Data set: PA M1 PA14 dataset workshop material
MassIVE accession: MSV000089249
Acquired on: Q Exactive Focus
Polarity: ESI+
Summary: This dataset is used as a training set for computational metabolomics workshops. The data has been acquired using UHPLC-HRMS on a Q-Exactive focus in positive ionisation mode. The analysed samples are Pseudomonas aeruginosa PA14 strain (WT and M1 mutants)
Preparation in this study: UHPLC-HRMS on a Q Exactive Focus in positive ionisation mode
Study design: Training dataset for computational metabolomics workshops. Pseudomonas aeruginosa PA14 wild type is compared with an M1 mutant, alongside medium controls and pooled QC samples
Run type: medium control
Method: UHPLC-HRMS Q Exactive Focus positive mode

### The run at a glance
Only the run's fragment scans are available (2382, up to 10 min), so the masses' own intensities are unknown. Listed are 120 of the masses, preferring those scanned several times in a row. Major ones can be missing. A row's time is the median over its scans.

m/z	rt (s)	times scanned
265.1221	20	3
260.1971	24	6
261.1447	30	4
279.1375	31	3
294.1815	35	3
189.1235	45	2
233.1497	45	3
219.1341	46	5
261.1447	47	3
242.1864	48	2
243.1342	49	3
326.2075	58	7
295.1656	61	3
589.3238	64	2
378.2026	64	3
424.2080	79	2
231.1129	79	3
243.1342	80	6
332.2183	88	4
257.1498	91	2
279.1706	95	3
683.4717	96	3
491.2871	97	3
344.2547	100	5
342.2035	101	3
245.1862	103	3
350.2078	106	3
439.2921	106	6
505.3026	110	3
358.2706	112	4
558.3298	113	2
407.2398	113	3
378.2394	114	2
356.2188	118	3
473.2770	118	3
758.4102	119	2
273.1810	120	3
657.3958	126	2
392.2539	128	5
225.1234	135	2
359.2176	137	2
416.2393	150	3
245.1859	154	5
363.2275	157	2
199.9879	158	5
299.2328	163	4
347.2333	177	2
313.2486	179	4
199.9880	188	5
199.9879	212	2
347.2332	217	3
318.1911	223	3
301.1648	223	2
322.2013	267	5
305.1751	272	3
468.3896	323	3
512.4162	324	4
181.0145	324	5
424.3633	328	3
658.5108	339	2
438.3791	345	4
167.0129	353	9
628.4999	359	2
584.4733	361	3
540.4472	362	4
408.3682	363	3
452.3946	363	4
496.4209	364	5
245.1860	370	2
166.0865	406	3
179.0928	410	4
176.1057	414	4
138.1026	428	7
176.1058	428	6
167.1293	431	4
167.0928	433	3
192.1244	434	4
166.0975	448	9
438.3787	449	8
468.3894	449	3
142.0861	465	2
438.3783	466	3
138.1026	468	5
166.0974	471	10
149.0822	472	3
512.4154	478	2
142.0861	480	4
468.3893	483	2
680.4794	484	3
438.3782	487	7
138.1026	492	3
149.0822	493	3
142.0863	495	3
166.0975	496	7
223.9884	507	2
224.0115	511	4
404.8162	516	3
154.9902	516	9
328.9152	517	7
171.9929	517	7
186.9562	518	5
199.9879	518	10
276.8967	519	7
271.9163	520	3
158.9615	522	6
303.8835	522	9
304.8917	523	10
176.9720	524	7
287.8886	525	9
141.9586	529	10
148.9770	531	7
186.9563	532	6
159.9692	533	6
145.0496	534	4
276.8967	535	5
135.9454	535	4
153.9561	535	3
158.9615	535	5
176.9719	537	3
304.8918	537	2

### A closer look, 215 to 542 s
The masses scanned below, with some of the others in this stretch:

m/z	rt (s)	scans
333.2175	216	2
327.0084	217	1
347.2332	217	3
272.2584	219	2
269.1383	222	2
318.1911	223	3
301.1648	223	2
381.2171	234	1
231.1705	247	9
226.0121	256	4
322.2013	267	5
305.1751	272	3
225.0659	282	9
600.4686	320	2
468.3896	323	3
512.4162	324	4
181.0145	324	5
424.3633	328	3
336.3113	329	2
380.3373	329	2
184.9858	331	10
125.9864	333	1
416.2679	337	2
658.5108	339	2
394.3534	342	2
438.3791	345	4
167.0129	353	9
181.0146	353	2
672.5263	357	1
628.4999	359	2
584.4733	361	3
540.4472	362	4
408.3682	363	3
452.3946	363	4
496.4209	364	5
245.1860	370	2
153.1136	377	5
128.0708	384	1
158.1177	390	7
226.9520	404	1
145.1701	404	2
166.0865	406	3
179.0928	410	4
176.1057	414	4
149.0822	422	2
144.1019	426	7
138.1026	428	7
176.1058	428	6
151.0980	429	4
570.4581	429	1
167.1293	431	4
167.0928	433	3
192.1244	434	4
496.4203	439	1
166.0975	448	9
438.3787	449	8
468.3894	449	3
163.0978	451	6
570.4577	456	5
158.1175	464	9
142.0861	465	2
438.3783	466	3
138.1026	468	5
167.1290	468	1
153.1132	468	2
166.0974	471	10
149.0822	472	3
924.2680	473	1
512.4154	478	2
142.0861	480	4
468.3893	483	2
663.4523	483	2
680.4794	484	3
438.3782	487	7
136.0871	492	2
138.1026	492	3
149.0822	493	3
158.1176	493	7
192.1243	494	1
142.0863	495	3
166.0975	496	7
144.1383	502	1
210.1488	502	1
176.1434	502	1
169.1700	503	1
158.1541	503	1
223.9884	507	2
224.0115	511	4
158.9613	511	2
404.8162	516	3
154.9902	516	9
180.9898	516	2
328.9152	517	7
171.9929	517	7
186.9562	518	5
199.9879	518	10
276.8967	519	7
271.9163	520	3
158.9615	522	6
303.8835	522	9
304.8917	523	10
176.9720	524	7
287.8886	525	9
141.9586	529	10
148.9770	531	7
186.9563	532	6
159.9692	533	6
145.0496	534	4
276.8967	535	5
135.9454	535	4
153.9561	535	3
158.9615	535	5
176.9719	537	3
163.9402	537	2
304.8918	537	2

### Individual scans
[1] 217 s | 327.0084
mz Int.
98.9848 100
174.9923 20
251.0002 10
Best ion formula, uncertain: C9H19Cl3O4P+.

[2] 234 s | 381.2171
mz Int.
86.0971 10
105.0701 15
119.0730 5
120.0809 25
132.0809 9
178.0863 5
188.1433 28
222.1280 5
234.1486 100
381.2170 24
Small ions: 132.0809 C9H10N+, 120.0809 C8H10N+, 105.0701 C8H9+, 86.0971 C5H12N+. Often a marker: 120.0809 (phenylalanine immonium); isomers are possible. Tentative formulas, best first: C15H33N4O5S+, score 0.50.

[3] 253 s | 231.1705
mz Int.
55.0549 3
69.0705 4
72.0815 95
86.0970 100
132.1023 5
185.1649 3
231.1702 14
Tentatively ValylIsoleucine, CCC(C)C(NC(=O)C(N)C(C)C)C(=O)O or a related isomer (C11H22N2O3, [M+H]+). Class: Carboxylic acids and derivatives.
Peak formulas, by exact mass: m/z 231.1702 C11H23N2O3+ (precursor); m/z 132.1023 C6H14NO2+ (C5H9NO lost); m/z 86.0970 C5H12N+; m/z 72.0815 C4H10N+

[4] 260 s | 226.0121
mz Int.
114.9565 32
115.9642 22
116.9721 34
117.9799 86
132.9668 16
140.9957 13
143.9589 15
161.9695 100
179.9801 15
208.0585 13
Reads as inorganic or metal-containing ion.

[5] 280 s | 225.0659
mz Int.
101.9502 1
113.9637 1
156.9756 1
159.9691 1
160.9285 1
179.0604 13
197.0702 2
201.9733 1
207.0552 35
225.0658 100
Likely phenazine-1-carboxylic acid, O=C(O)c1cccc2nc3ccccc3nc12 (C13H8N2O2, [M+H]+). Class: Diazanaphthalenes.
Peak formulas, by exact mass: m/z 225.0658 C13H9N2O2+ (precursor); m/z 207.0552 C13H7N2O+ (H2O lost); m/z 179.0604 C12H7N2+ (CH2O2 lost)
Candidates for C13H8N2O2 [M+H]+, with the chance of each: phenazine-1-carboxylic acid, O=C(O)c1cccc2nc3ccccc3nc12: 0.89; none of these: 0.11

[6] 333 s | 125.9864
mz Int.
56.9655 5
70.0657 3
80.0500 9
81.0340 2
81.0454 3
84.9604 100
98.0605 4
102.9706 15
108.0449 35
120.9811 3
Likely calcium adduct ion: CaC3H4NO2+.

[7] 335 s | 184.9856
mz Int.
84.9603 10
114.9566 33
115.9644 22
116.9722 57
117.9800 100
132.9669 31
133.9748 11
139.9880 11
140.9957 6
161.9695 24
Reads as inorganic or metal-containing ion.

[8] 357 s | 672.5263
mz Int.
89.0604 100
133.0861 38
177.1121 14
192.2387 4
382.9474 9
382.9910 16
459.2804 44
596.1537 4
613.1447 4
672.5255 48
Ion C34H74NO11+, likely [M+NH4]+ of C34H70O11; structure open. Class: Organooxygen compounds.
Peak formulas, by exact mass: m/z 672.5255 C34H74NO11+ (precursor); m/z 459.2804 C20H43O11+; m/z 177.1121 C8H17O4+; m/z 133.0861 C6H13O3+; m/z 89.0604 C4H9O2+
Candidates for C34H70O11 [M+NH4]+, with the chance of each: CCCCCCCCCCCCCCOCCOCCOCCOCCOCCOCCOCCOCCOCCOCCO: 0.28; CCCCCCCCCCCCC(C)OCCOCCOCCOCCOCCOCCOCCOCCOCCOCCO (in silico): 0.05; none of these: 0.67

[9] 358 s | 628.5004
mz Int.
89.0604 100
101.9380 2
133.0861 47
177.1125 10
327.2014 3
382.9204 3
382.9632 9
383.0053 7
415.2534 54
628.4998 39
Tentatively CCCCCCCCCCCCCCOCCOCCOCCOCCOCCOCCOCCOCCOCCO or a related isomer (C32H66O10, [M+NH4]+). Class: Organooxygen compounds.
Peak formulas, by exact mass: m/z 628.4998 C32H70NO10+ (precursor); m/z 177.1125 C8H17O4+; m/z 133.0861 C6H13O3+; m/z 89.0604 C4H9O2+

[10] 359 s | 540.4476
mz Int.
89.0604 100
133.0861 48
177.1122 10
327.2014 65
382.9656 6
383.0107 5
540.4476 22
Tentatively CCCCCCCCCCCCCCOCCOCCOCCOCCOCCOCCOCCO or a related isomer (C28H58O8, [M+NH4]+). Class: Organooxygen compounds.
Peak formulas, by exact mass: m/z 540.4476 C28H62NO8+ (precursor); m/z 327.2014 C14H31O8+

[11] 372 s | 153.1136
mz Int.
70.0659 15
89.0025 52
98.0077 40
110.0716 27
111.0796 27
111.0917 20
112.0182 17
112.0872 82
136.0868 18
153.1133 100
Best ion formula, uncertain: C7H13N4+.
Peak formulas, by exact mass: m/z 153.1133 C7H13N4+ (precursor); m/z 136.0868 C7H10N3+ (NH3 lost); m/z 112.0872 C5H10N3+ (C2H3N lost); m/z 111.0917 C6H11N2+ (CH2N2 lost); m/z 110.0716 C5H8N3+ (C2H5N lost); m/z 70.0659 C4H8N+ (C3H5N3 lost)

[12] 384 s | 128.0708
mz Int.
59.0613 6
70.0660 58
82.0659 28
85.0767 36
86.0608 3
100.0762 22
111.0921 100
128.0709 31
The ion is C6H10NO2+.

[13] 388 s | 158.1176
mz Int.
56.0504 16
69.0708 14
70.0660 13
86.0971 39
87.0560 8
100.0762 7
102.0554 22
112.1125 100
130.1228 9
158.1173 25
Ion C8H16NO2+, likely [M+H]+ of C8H15NO2; structure open. Class: Carboxylic acids and derivatives.
Peak formulas, by exact mass: m/z 158.1173 C8H16NO2+ (precursor); m/z 130.1228 C7H16NO+ (CO lost); m/z 112.1125 C7H14N+ (CH2O2 lost); m/z 102.0554 C4H8NO2+ (C4H8 lost); m/z 100.0762 C5H10NO+ (C3H6O lost); m/z 86.0971 C5H12N+ (C3H4O2 lost); m/z 70.0660 C4H8N+ (C4H8O2 lost); m/z 69.0708 C5H9+ (C3H7NO2 lost); m/z 56.0504 C3H6N+
Candidates for C8H15NO2 [M+H]+, with the chance of each: 2-(ethenylamino)-4-methylpentanoic acid, C=CNC(CC(C)C)C(=O)O: 0.13; 2-methyl-4-(2-methylpropyl)-1,3-oxazolidin-5-one, CC(C)CC1NC(C)OC1=O: 0.04; none of these: 0.83

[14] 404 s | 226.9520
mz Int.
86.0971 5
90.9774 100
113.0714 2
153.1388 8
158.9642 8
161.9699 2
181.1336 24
Reads as salt cluster ion.

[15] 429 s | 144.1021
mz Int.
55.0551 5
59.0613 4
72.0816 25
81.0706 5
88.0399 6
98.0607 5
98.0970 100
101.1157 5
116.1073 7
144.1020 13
The ion is C7H14NO2+.
Peak formulas, by exact mass: m/z 144.1020 C7H14NO2+ (precursor); m/z 116.1073 C6H14NO+ (CO lost); m/z 98.0970 C6H12N+ (CH2O2 lost); m/z 98.0607 C5H8NO+ (C2H6O lost); m/z 88.0399 C3H6NO2+ (C4H8 lost); m/z 81.0706 C6H9+ (CH5NO2 lost); m/z 72.0816 C4H10N+ (C3H4O2 lost); m/z 55.0551 C4H7+ (C3H7NO2 lost)

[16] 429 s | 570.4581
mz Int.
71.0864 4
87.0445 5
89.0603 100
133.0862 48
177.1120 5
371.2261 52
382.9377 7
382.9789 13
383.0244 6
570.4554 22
Best ion formula, uncertain: C29H64NO9+. This spectrum alone may not be enough to confirm it.
Peak formulas, by exact mass: m/z 570.4554 C29H64NO9+ (precursor); m/z 177.1120 C8H17O4+; m/z 133.0862 C6H13O3+; m/z 89.0603 C4H9O2+; m/z 87.0445 C4H7O2+; m/z 71.0864 C5H11+
Candidates for C29H60O9 [M+NH4]+, with the chance of each: CCCCCCCCCCCCCOCCOCCOCCOCCOCCOCCOCCOCCO: 0.15; none of these: 0.85

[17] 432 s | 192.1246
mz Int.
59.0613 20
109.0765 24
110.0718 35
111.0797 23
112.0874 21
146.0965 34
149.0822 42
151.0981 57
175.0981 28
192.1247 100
The ion is C9H14N5+.
Peak formulas, by exact mass: m/z 192.1247 C9H14N5+ (precursor); m/z 175.0981 C9H11N4+ (NH3 lost); m/z 151.0981 C7H11N4+ (C2H3N lost); m/z 149.0822 C7H9N4+ (C2H5N lost); m/z 112.0874 C5H10N3+ (C4H4N2 lost); m/z 110.0718 C5H8N3+ (C4H6N2 lost); m/z 109.0765 C6H9N2+ (C3H5N3 lost); m/z 59.0613 C2H7N2+

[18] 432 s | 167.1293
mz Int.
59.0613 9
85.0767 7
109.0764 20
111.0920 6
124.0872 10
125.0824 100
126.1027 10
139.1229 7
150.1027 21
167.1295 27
Ion C8H15N4+, likely [M+H]+ of C8H14N4; structure open.
Peak formulas, by exact mass: m/z 167.1295 C8H15N4+ (precursor); m/z 150.1027 C8H12N3+ (NH3 lost); m/z 126.1027 C6H12N3+ (C2H3N lost); m/z 125.0824 C5H9N4+ (C3H6 lost); m/z 124.0872 C6H10N3+ (C2H5N lost); m/z 111.0920 C6H11N2+ (C2H4N2 lost); m/z 109.0764 C6H9N2+ (C2H6N2 lost); m/z 85.0767 C4H9N2+ (C4H6N2 lost); m/z 59.0613 C2H7N2+

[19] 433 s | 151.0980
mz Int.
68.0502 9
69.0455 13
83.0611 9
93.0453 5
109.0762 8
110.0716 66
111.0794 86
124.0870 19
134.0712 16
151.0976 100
The ion is C7H11N4+.
Peak formulas, by exact mass: m/z 151.0976 C7H11N4+ (precursor); m/z 134.0712 C7H8N3+ (NH3 lost); m/z 124.0870 C6H10N3+ (HCN lost); m/z 110.0716 C5H8N3+ (C2H3N lost); m/z 109.0762 C6H9N2+ (CH2N2 lost); m/z 93.0453 C5H5N2+ (C2H6N2 lost); m/z 83.0611 C4H7N2+ (C3H4N2 lost); m/z 69.0455 C3H5N2+ (C4H6N2 lost); m/z 68.0502 C4H6N+ (C3H5N3 lost)

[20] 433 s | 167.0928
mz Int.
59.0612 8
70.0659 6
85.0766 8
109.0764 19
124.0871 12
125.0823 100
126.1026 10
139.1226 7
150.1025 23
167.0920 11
Ion C7H11N4O+, likely [M+H]+ of C7H10N4O; structure open. Class: Organonitrogen compounds.
Peak formulas, by exact mass: m/z 167.0920 C7H11N4O+ (precursor); m/z 125.0823 C5H9N4+ (C2H2O lost); m/z 124.0871 C6H10N3+ (HNCO lost); m/z 109.0764 C6H9N2+ (CH2N2O lost); m/z 85.0766 C4H9N2+ (C3H2N2O lost); m/z 70.0659 C4H8N+ (C3H3N3O lost); m/z 59.0612 C2H7N2+
Candidates for C7H10N4O [M+H]+, with the chance of each: CC(=O)Nc1nc(C)nc(C)n1 (in silico): 0.09; CC(=O)Nc1nnc(C)c(C)n1 (in silico): 0.05; N-(4-amino-2-methylpyrimidin-5-yl)acetamide, CC(=O)Nc1cnc(C)nc1N: 0.04; none of these: 0.82

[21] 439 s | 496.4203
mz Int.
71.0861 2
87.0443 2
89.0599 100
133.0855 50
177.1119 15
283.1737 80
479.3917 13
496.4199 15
Ion C26H58NO7+, likely [M+NH4]+ of C26H54O7; structure open. Class: Organooxygen compounds.

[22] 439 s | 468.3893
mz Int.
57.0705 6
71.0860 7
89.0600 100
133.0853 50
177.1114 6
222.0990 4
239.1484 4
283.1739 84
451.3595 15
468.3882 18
Ion C24H54NO7+, likely [M+NH4]+ of C24H50O7; structure open. Class: Organooxygen compounds. A better scan would help confirm this.
Peak formulas, by exact mass: m/z 468.3882 C24H54NO7+ (precursor); m/z 71.0860 C5H11+; m/z 57.0705 C4H9+
Candidates for C24H50O7 [M+NH4]+, with the chance of each: Hexaethylene glycol monododecyl ether, CCCCCCCCCCCCOCCOCCOCCOCCOCCOCCO: 0.41; CCCCCCCCCCC(C)OCCOCCOCCOCCOCCOCCO (in silico): 0.04; CCCCCCCC(CCCC)OCCOCCOCCOCCOCCOCCO: 0.03; none of these: 0.52

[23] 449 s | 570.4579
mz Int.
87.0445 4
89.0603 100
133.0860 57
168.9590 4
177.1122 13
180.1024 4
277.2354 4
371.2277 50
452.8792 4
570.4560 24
Ion C29H64NO9+, likely [M+NH4]+ of C29H60O9; structure open. Class: Organooxygen compounds.
Peak formulas, by exact mass: m/z 570.4560 C29H64NO9+ (precursor); m/z 371.2277 C16H35O9+; m/z 177.1122 C8H17O4+; m/z 133.0860 C6H13O3+; m/z 89.0603 C4H9O2+; m/z 87.0445 C4H7O2+
Candidates for C29H60O9 [M+NH4]+, with the chance of each: CCCCCCCCCCCC(C)OCCOCCOCCOCCOCCOCCOCCOCCO: 0.26; CCCCCCCCCCCCCOCCOCCOCCOCCOCCOCCOCCOCCO: 0.14; CCCCCCCCCCC(CC)OCCOCCOCCOCCOCCOCCOCCOCCO (in silico): 0.04; CCCCCCC(CCCCCC)OCCOCCOCCOCCOCCOCCOCCOCCO (in silico): 0.03; none of these: 0.53

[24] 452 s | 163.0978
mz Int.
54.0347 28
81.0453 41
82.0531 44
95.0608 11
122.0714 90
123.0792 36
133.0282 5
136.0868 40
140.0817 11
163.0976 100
The ion is C8H11N4+.
Peak formulas, by exact mass: m/z 163.0976 C8H11N4+ (precursor); m/z 136.0868 C7H10N3+ (HCN lost); m/z 123.0792 C6H9N3+•; m/z 122.0714 C6H8N3+ (C2H3N lost); m/z 95.0608 C5H7N2+ (C3H4N2 lost); m/z 81.0453 C4H5N2+ (C4H6N2 lost); m/z 54.0347 C3H4N+

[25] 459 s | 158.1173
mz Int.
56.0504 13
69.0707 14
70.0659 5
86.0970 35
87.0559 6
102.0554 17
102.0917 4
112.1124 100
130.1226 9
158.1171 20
Ion C8H16NO2+, likely [M+H]+ of C8H15NO2; structure open. Class: Carboxylic acids and derivatives.
Peak formulas, by exact mass: m/z 158.1171 C8H16NO2+ (precursor); m/z 130.1226 C7H16NO+ (CO lost); m/z 112.1124 C7H14N+ (CH2O2 lost); m/z 102.0917 C5H12NO+ (C3H4O lost); m/z 102.0554 C4H8NO2+ (C4H8 lost); m/z 86.0970 C5H12N+ (C3H4O2 lost); m/z 70.0659 C4H8N+ (C4H8O2 lost); m/z 69.0707 C5H9+ (C3H7NO2 lost); m/z 56.0504 C3H6N+
Candidates for C8H15NO2 [M+H]+, with the chance of each: 2-(ethenylamino)-4-methylpentanoic acid, C=CNC(CC(C)C)C(=O)O: 0.13; 2-methyl-4-(2-methylpropyl)-1,3-oxazolidin-5-one, CC(C)CC1NC(C)OC1=O: 0.04; none of these: 0.83

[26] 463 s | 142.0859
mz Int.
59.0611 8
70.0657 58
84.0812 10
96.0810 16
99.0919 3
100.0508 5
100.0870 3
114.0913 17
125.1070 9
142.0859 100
The ion is C7H12NO2+.
Peak formulas, by exact mass: m/z 142.0859 C7H12NO2+ (precursor); m/z 114.0913 C6H12NO+ (CO lost); m/z 96.0810 C6H10N+ (CH2O2 lost); m/z 84.0812 C5H10N+ (C2H2O2 lost); m/z 70.0657 C4H8N+ (C3H4O2 lost)

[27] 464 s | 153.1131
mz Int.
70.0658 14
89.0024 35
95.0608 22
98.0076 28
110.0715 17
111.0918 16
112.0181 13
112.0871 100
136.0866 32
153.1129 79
The ion is C7H13N4+.
Peak formulas, by exact mass: m/z 153.1129 C7H13N4+ (precursor); m/z 136.0866 C7H10N3+ (NH3 lost); m/z 112.0871 C5H10N3+ (C2H3N lost); m/z 111.0918 C6H11N2+ (CH2N2 lost); m/z 110.0715 C5H8N3+ (C2H5N lost); m/z 95.0608 C5H7N2+ (C2H6N2 lost); m/z 70.0658 C4H8N+ (C3H5N3 lost)

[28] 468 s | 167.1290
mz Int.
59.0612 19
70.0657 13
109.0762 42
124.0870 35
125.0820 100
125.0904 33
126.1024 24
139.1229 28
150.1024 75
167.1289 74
Ion C8H15N4+, likely [M+H]+ of C8H14N4; structure open.
Peak formulas, by exact mass: m/z 167.1289 C8H15N4+ (precursor); m/z 150.1024 C8H12N3+ (NH3 lost); m/z 126.1024 C6H12N3+ (C2H3N lost); m/z 125.0820 C5H9N4+ (C3H6 lost); m/z 124.0870 C6H10N3+ (C2H5N lost); m/z 109.0762 C6H9N2+ (C2H6N2 lost); m/z 70.0657 C4H8N+ (C4H7N3 lost); m/z 59.0612 C2H7N2+

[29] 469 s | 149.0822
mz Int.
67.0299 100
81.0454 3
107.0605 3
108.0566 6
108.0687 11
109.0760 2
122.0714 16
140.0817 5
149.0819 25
The ion is C7H9N4+.
Peak formulas, by exact mass: m/z 149.0819 C7H9N4+ (precursor); m/z 122.0714 C6H8N3+ (HCN lost); m/z 108.0687 C6H8N2+•; m/z 108.0566 C5H6N3+ (C2H3N lost); m/z 67.0299 C3H3N2+ (C4H6N2 lost)
Candidates for C7H8N4 [M+H]+, with the chance of each: (2,6-dimethylpyrimidin-4-yl)cyanamide, Cc1cc(NC#N)nc(C)n1: 0.44; (4,6-Dimethylpyrimidin-2-yl)cyanamide, Cc1cc(C)nc(NC#N)n1: 0.12; 5,7-dimethyl-[1,2,4]triazolo[1,5-a]pyrimidine, Cc1cc(C)n2ncnc2n1: 0.09; none of these: 0.35

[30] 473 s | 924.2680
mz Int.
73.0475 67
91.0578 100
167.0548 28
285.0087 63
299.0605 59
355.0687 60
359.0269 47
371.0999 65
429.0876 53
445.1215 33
Reads as siloxane background ion.

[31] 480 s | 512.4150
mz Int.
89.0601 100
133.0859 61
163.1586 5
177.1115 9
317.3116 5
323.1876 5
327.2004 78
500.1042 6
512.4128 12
Small ions: 133.0859 C6H13O3+, 89.0601 C4H9O2+. Often a marker: 133.0859 (polyethylene glycol unit), 89.0601 (polyethylene glycol unit); isomers are possible.

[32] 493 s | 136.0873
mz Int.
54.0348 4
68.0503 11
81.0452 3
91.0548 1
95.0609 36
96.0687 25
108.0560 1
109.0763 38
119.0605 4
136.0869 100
The ion is C7H10N3+.
Peak formulas, by exact mass: m/z 136.0869 C7H10N3+ (precursor); m/z 119.0605 C7H7N2+ (NH3 lost); m/z 109.0763 C6H9N2+ (HCN lost); m/z 95.0609 C5H7N2+ (C2H3N lost); m/z 81.0452 C4H5N2+ (C3H5N lost); m/z 68.0503 C4H6N+ (C3H4N2 lost); m/z 54.0348 C3H4N+ (C4H6N2 lost)

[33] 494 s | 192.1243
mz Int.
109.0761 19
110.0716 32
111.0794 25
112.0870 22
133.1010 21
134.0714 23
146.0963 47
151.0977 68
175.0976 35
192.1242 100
Best ion formula, uncertain: C9H14N5+.
Peak formulas, by exact mass: m/z 192.1242 C9H14N5+ (precursor); m/z 175.0976 C9H11N4+ (NH3 lost); m/z 151.0977 C7H11N4+ (C2H3N lost); m/z 134.0714 C7H8N3+ (C2H6N2 lost); m/z 112.0870 C5H10N3+ (C4H4N2 lost); m/z 110.0716 C5H8N3+ (C4H6N2 lost); m/z 109.0761 C6H9N2+ (C3H5N3 lost)

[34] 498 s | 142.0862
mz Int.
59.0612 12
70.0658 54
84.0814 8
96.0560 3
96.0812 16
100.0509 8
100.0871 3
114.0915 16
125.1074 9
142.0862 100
The ion is C7H12NO2+.
Peak formulas, by exact mass: m/z 142.0862 C7H12NO2+ (precursor); m/z 114.0915 C6H12NO+ (CO lost); m/z 96.0812 C6H10N+ (CH2O2 lost); m/z 84.0814 C5H10N+ (C2H2O2 lost); m/z 70.0658 C4H8N+ (C3H4O2 lost)

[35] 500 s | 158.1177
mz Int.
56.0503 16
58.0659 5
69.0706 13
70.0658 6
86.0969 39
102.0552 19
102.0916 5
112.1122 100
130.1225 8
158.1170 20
Ion C8H16NO2+, likely [M+H]+ of C8H15NO2; structure open. Class: Carboxylic acids and derivatives.
Peak formulas, by exact mass: m/z 158.1170 C8H16NO2+ (precursor); m/z 130.1225 C7H16NO+ (CO lost); m/z 112.1122 C7H14N+ (CH2O2 lost); m/z 102.0916 C5H12NO+ (C3H4O lost); m/z 102.0552 C4H8NO2+ (C4H8 lost); m/z 86.0969 C5H12N+ (C3H4O2 lost); m/z 70.0658 C4H8N+ (C4H8O2 lost); m/z 69.0706 C5H9+ (C3H7NO2 lost); m/z 58.0659 C3H8N+; m/z 56.0503 C3H6N+
Candidates for C8H15NO2 [M+H]+, with the chance of each: 2-(ethenylamino)-4-methylpentanoic acid, C=CNC(CC(C)C)C(=O)O: 0.13; 2-methyl-4-(2-methylpropyl)-1,3-oxazolidin-5-one, CC(C)CC1NC(C)OC1=O: 0.04; none of these: 0.83

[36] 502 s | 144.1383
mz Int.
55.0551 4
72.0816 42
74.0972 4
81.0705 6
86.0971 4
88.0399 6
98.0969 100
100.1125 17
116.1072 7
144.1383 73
Ion C8H18NO+, likely [M+H]+ of C8H17NO; structure open.
Peak formulas, by exact mass: m/z 144.1383 C8H18NO+ (precursor); m/z 116.1072 C6H14NO+ (C2H4 lost); m/z 100.1125 C6H14N+ (C2H4O lost); m/z 98.0969 C6H12N+ (C2H6O lost); m/z 86.0971 C5H12N+ (C3H6O lost); m/z 81.0705 C6H9+; m/z 74.0972 C4H12N+ (C4H6O lost); m/z 72.0816 C4H10N+ (C4H8O lost); m/z 55.0551 C4H7+ (C4H11NO lost)
Candidates for C8H17NO [M+H]+, with the chance of each: 3-(diethylamino)butan-2-one, CCN(CC)C(C)C(C)=O: 0.26; none of these: 0.74

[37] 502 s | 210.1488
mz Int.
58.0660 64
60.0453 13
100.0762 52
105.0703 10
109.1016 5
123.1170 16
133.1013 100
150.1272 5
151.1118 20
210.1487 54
The ion is C12H20NO2+.
Peak formulas, by exact mass: m/z 210.1487 C12H20NO2+ (precursor); m/z 151.1118 C10H15O+ (C2H5NO lost); m/z 150.1272 C10H16N+ (C2H4O2 lost); m/z 133.1013 C10H13+ (C2H7NO2 lost); m/z 123.1170 C9H15+ (C3H5NO2 lost); m/z 109.1016 C8H13+; m/z 105.0703 C8H9+; m/z 100.0762 C5H10NO+; m/z 60.0453 C2H6NO+; m/z 58.0660 C3H8N+

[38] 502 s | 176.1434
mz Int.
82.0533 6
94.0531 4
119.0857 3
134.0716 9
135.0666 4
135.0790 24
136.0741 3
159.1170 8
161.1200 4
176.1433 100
Best ion formula, uncertain: C12H18N+. May be an in-source fragment.

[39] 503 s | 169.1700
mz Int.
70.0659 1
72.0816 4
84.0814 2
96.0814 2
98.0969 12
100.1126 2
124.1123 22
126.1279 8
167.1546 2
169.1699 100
Ion C10H21N2+, likely [M+H]+ of C10H20N2; structure open.
Peak formulas, by exact mass: m/z 169.1699 C10H21N2+ (precursor); m/z 126.1279 C8H16N+ (C2H5N lost); m/z 124.1123 C8H14N+ (C2H7N lost); m/z 100.1126 C6H14N+ (C4H7N lost); m/z 98.0969 C6H12N+ (C4H9N lost); m/z 96.0814 C6H10N+ (C4H11N lost); m/z 84.0814 C5H10N+ (C5H11N lost); m/z 72.0816 C4H10N+ (C6H11N lost); m/z 70.0659 C4H8N+ (C6H13N lost)

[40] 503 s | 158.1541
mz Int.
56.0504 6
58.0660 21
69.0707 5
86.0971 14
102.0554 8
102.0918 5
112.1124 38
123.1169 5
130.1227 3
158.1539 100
Ion C9H20NO+, likely [M+H]+ of C9H19NO; structure open.
Peak formulas, by exact mass: m/z 158.1539 C9H20NO+ (precursor); m/z 130.1227 C7H16NO+ (C2H4 lost); m/z 123.1169 C9H15+ (H2O + NH3 lost); m/z 112.1124 C7H14N+ (C2H6O lost); m/z 102.0918 C5H12NO+ (C4H8 lost); m/z 86.0971 C5H12N+ (C4H8O lost); m/z 69.0707 C5H9+ (C4H11NO lost); m/z 58.0660 C3H8N+; m/z 56.0504 C3H6N+

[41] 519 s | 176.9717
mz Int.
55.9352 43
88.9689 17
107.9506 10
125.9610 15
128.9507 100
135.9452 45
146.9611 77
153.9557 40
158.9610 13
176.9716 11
Reads as inorganic or metal-containing ion.

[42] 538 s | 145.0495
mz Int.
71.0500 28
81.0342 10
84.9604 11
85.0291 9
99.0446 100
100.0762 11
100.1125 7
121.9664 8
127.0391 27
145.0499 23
The ion is C6H9O4+.
Peak formulas, by exact mass: m/z 145.0499 C6H9O4+ (precursor); m/z 127.0391 C6H7O3+ (H2O lost); m/z 99.0446 C5H7O2+ (CH2O2 lost); m/z 85.0291 C4H5O2+ (C2H4O2 lost); m/z 81.0342 C5H5O+ (CH2O2 + H2O lost); m/z 71.0500 C4H7O+ (C2H2O3 lost)

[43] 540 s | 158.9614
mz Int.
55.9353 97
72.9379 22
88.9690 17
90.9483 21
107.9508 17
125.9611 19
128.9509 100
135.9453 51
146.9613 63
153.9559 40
Reads as salt cluster ion.

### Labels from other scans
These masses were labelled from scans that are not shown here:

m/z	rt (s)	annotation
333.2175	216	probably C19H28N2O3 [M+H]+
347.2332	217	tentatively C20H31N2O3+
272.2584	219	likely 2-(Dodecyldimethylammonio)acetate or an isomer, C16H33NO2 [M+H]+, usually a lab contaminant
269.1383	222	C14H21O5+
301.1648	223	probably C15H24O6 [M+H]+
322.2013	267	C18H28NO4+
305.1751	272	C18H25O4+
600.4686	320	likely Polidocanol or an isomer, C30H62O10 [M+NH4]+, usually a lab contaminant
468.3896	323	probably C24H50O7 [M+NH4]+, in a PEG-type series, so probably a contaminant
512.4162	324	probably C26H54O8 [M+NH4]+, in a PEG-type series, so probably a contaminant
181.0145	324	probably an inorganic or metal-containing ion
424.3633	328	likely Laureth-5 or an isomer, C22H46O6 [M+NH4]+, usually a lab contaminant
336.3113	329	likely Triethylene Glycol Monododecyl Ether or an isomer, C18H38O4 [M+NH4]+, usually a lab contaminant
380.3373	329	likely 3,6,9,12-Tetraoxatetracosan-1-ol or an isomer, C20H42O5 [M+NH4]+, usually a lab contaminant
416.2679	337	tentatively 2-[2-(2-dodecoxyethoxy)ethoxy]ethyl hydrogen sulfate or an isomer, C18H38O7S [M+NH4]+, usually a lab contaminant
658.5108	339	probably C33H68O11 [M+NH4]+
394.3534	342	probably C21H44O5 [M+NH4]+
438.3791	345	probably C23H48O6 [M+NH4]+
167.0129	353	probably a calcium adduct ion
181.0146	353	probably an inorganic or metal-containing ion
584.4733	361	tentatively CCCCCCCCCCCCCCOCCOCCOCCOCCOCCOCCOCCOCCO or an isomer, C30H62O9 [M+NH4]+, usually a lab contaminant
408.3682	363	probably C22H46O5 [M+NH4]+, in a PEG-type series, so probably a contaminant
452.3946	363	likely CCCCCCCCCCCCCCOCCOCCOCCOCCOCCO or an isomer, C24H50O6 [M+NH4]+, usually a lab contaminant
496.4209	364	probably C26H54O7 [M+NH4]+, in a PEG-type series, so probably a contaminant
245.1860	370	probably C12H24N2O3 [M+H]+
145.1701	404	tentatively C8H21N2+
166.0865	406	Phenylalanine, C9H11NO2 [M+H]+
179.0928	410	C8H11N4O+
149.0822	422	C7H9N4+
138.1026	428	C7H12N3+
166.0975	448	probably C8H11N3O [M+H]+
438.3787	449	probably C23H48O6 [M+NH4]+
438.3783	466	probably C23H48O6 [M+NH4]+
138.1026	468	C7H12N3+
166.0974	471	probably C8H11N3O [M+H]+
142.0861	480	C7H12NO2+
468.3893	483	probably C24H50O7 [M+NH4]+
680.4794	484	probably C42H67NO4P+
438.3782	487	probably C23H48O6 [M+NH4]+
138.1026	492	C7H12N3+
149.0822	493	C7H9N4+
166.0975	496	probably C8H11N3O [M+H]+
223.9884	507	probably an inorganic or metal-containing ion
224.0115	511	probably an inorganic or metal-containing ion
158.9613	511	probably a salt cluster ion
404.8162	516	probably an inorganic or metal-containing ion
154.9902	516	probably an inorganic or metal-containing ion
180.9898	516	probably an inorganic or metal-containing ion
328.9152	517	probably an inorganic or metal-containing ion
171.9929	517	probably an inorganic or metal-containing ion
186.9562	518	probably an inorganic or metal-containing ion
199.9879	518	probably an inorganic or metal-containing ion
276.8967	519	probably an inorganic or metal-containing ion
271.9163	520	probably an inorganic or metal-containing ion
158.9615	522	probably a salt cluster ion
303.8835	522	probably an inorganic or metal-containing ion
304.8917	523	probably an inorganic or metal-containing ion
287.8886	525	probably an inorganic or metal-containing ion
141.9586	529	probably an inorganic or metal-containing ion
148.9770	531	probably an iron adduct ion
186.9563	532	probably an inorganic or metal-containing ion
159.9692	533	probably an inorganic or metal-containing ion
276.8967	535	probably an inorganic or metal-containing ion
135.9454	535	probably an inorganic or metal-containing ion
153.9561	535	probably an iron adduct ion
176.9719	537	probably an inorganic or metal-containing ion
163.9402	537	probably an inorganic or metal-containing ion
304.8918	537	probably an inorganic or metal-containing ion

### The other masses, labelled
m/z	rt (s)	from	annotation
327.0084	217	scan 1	tentatively C9H19Cl3O4P+
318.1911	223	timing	probably [M+NH4]+ of the molecule that gives 301.1648 (C15H24O6)
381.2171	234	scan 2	not assigned
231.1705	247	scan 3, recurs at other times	tentatively ValylIsoleucine or an isomer, C11H22N2O3 [M+H]+ (perhaps background, or a peak's tail)
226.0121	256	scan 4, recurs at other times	probably an inorganic or metal-containing ion (perhaps background, or a peak's tail)
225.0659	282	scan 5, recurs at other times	likely phenazine-1-carboxylic acid, C13H8N2O2 [M+H]+ (perhaps background, or a peak's tail)
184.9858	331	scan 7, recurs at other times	probably an inorganic or metal-containing ion (perhaps background, or a peak's tail)
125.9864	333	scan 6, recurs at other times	probably a calcium adduct ion (perhaps background, or a peak's tail)
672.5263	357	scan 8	probably C34H70O11 [M+NH4]+, in a PEG-type series, so probably a contaminant
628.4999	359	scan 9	tentatively CCCCCCCCCCCCCCOCCOCCOCCOCCOCCOCCOCCOCCOCCO or an isomer, C32H66O10 [M+NH4]+, usually a lab contaminant
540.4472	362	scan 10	tentatively CCCCCCCCCCCCCCOCCOCCOCCOCCOCCOCCOCCO or an isomer, C28H58O8 [M+NH4]+, usually a lab contaminant
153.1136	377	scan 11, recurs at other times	tentatively C7H13N4+ (perhaps background, or a peak's tail)
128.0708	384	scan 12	probably C6H10NO2+
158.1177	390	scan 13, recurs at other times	probably C8H15NO2 [M+H]+ (perhaps background, or a peak's tail)
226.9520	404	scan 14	probably a salt cluster ion
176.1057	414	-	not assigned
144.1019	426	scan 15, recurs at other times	C7H14NO2+ (perhaps background, or a peak's tail)
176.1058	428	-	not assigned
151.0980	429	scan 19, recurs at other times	C7H11N4+ (perhaps background, or a peak's tail)
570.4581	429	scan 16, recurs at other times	tentatively C29H64NO9+ (perhaps background, or a peak's tail)
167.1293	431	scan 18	probably C8H14N4 [M+H]+
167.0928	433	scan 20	probably C7H10N4O [M+H]+
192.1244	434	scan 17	C9H14N5+
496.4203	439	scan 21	probably C26H54O7 [M+NH4]+
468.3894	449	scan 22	probably C24H50O7 [M+NH4]+
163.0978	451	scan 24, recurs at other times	C8H11N4+ (perhaps background, or a peak's tail)
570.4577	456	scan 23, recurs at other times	probably C29H60O9 [M+NH4]+ (perhaps background, or a peak's tail)
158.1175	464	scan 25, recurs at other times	probably C8H15NO2 [M+H]+ (perhaps background, or a peak's tail)
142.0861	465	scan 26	C7H12NO2+
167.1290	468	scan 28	probably C8H14N4 [M+H]+
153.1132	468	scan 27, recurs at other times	C7H13N4+ (perhaps background, or a peak's tail)
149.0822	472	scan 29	C7H9N4+
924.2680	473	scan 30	probably a siloxane background ion
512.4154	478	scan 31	not assigned
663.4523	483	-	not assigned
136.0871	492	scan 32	C7H10N3+
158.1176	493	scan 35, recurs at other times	probably C8H15NO2 [M+H]+ (perhaps background, or a peak's tail)
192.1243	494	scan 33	tentatively C9H14N5+
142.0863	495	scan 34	C7H12NO2+
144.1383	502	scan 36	probably C8H17NO [M+H]+
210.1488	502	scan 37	C12H20NO2+
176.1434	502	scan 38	tentatively C12H18N+
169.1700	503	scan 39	probably C10H20N2 [M+H]+
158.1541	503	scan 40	probably C9H19NO [M+H]+
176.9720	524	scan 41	probably an inorganic or metal-containing ion
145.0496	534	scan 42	C6H9O4+
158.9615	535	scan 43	probably a salt cluster ion

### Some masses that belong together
- At 223 s, 2 masses probably come from one molecule, C15H24O6: 301.1648 [M+H]+ and 318.1911 [M+NH4]+.